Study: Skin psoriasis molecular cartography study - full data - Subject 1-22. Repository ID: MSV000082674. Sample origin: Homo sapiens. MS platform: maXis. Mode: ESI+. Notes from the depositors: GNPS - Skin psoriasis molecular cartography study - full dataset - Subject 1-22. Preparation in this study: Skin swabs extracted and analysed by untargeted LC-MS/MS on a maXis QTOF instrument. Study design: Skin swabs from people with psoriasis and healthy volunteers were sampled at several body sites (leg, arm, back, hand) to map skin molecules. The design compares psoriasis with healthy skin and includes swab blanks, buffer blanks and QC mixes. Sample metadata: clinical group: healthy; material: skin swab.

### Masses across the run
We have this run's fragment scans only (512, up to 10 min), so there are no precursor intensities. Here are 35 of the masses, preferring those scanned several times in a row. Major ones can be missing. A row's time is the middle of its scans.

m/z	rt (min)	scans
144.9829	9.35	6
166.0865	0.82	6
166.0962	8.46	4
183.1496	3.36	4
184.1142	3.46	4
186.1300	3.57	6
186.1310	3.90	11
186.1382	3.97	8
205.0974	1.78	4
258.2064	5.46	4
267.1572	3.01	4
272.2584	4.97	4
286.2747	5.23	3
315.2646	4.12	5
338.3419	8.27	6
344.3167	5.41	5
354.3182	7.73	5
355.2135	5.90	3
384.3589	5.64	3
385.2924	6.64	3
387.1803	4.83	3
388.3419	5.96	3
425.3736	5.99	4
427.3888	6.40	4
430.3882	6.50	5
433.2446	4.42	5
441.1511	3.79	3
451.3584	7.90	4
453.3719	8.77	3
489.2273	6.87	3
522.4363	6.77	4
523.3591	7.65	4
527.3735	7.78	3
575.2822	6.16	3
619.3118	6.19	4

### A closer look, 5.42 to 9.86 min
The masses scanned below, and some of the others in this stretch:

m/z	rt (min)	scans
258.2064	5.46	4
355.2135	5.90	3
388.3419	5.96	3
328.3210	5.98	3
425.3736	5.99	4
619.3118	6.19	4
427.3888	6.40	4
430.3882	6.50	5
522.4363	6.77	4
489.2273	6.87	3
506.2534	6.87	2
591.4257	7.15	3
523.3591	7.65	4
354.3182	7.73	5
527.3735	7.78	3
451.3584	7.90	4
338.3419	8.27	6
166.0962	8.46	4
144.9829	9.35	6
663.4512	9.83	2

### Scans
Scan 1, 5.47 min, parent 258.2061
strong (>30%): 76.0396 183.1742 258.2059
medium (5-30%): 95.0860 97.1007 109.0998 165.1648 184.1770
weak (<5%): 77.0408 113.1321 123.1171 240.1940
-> N-Lauroylglycine, CCCCCCCCCCCC(=O)NCC(=O)O or a close isomer (C14H27NO3, [M+H]+).
Assigned peaks: m/z 258.2059 C14H28NO3+ (precursor) | m/z 240.1940 C14H26NO2+ loss of H2O | m/z 183.1742 C12H23O+ loss of C2H5NO2 | m/z 165.1648 C12H21+ loss of C2H7NO3 | m/z 123.1171 C9H15+ loss of C5H13NO3 | m/z 97.1007 C7H13+ loss of C7H15NO3 | m/z 95.0860 C7H11+ loss of C7H17NO3 | m/z 76.0396 C2H6NO2+ loss of C12H22O

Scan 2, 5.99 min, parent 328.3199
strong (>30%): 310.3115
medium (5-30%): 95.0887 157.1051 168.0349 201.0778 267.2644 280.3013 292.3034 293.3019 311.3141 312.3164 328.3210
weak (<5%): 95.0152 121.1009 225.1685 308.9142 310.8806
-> Ion formula C20H42NO2+; adduct and structure open.
Chance of each structure for C20H41NO2 [M+H]+: 0.13 N,N-Dimethylsphingosine, CCCCCCCCCCCCCC=CC(O)C(CO)N(C)C | 0.05 2-(methylamino)nonadec-4-ene-1,3-diol, CCCCCCCCCCCCCCC=CC(O)C(CO)NC | 0.82 other
Assigned peaks: m/z 328.3210 C20H42NO2+ (precursor) | m/z 310.3115 C20H40NO+ loss of H2O | m/z 280.3013 C19H38N+ loss of CH4O2 | m/z 121.1009 C9H13+

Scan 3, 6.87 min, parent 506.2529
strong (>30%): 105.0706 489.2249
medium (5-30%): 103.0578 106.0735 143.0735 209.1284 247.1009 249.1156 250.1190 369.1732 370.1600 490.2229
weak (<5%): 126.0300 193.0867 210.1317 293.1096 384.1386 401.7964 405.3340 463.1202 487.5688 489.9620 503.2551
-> Ion formula C30H36NO6+; adduct and structure open.
Assigned peaks: m/z 490.2229 C29H32NO6+ loss of CH4 | m/z 489.2249 C30H33O6+ loss of NH3 | m/z 369.1732 C25H23NO2+• | m/z 249.1156 C17H15NO+• | m/z 105.0706 C8H9+

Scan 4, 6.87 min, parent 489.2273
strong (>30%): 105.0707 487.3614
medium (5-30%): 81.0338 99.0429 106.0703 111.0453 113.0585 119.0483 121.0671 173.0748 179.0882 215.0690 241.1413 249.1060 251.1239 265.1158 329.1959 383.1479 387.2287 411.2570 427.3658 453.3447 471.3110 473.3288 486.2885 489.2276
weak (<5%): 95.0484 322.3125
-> Ion formula C30H33O6+; adduct and structure open. Another ion of the same compound would help confirm this.
Assigned peaks: m/z 489.2276 C30H33O6+ (precursor) | m/z 387.2287 C27H31O2+ loss of C3H2O4 | m/z 383.1479 C22H23O6+ loss of C8H10 | m/z 215.0690 C13H11O3+ | m/z 119.0483 C8H7O+ | m/z 113.0585 C6H9O2+ | m/z 105.0707 C8H9+ | m/z 99.0429 C5H7O2+ | m/z 81.0338 C5H5O+

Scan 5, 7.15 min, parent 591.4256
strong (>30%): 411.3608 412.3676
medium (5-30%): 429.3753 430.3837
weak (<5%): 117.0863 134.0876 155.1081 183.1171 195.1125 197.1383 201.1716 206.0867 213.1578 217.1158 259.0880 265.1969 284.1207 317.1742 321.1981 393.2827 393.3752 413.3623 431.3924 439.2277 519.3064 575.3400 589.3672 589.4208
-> Likely formula C35H58O7 ([M+H]+, ion C35H59O7+).
Chance of each structure for C35H58O7 [M+H]+: 0.47 CCC(CCC(C)C1CCC2C3C(=O)C=C4CC(OC5OC(CO)C(O)C(O)C5O)CCC4(C)C3CCC12C)C(C)C | 0.53 other
Assigned peaks: m/z 429.3753 C29H49O2+ loss of C6H10O5 | m/z 412.3676 C29H48O+• | m/z 411.3608 C29H47O+ loss of C6H12O6

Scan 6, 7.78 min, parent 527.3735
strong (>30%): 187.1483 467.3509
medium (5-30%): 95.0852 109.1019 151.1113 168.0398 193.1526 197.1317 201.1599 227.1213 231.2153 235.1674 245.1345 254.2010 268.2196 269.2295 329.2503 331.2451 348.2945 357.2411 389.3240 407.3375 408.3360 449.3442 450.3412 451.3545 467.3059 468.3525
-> Ion formula C33H51O5+; adduct and structure open.
Chance of each structure for C33H50O5 [M+H]+: 0.16 COC(=O)C12CCC(C)(C)CC1C1C(=O)C=C3C4(C)CCC(OC(C)=O)C(C)(C)C4CCC3(C)C1(C)CC2 | 0.84 other
Assigned peaks: m/z 467.3509 C31H47O3+ loss of C2H4O2 | m/z 451.3545 C31H47O2+ loss of C2H4O3 | m/z 449.3442 C31H45O2+ loss of C2H6O3 | m/z 389.3240 C22H45O5+ loss of C11H6 | m/z 357.2411 C23H33O3+ loss of C10H18O2 | m/z 331.2451 C18H35O5+ loss of C15H16 | m/z 235.1674 C15H23O2+ | m/z 197.1317 C15H17+ | m/z 187.1483 C14H19+ | m/z 151.1113 C10H15O+ | m/z 109.1019 C8H13+ | m/z 95.0852 C7H11+

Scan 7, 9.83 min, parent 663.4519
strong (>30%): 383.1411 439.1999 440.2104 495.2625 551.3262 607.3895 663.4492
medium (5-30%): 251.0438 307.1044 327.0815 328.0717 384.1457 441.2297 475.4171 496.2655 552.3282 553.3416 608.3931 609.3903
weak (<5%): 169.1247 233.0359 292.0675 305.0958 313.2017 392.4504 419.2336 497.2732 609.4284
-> Formula C42H63O4P, ion [M+H]+. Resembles Tris(2,4-di-tert-butylphenyl)phosphate (CC(C)(C)c1ccc(OP(=O)(Oc2ccc(C(C)(C)C)cc2C(C)(C)C)Oc2ccc(C(C)(C)C)cc2C(C)(C)C)c(C(C)(C)C)c1) but not peak for peak; possibly an isomer.
Assigned peaks: m/z 663.4492 C42H64O4P+ (precursor) | m/z 607.3895 C38H56O4P+ loss of C4H8 | m/z 551.3262 C34H48O4P+ loss of C8H16 | m/z 495.2625 C30H40O4P+ loss of C12H24 | m/z 440.2104 C26H33O4P+• | m/z 439.1999 C26H32O4P+ | m/z 383.1411 C22H24O4P+

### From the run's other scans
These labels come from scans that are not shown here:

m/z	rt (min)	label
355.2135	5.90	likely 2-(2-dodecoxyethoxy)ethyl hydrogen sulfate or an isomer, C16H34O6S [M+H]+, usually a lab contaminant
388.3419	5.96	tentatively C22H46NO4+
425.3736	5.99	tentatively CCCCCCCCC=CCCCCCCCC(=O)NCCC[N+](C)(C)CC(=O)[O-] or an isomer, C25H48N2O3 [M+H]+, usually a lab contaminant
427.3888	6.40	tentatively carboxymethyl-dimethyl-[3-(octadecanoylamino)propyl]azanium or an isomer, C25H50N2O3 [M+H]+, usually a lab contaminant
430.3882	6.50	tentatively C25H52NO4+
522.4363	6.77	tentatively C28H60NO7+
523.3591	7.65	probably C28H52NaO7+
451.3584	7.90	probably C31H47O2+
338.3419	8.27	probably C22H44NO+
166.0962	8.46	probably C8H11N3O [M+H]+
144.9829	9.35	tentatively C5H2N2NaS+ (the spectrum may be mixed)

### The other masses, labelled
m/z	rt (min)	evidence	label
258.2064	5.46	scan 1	N-Lauroylglycine or an isomer, C14H27NO3 [M+H]+
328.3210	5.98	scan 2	C20H42NO2+
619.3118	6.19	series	likely an ethoxylated polymer, one of a series with steps of C2H4O
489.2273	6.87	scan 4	probably C30H33O6+
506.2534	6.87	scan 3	C30H36NO6+
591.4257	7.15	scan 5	probably C35H58O7 [M+H]+
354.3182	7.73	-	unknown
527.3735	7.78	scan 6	C33H51O5+
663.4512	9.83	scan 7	tentatively Tris(2,4-di-tert-butylphenyl)phosphate or an isomer, C42H63O4P [M+H]+, usually a lab contaminant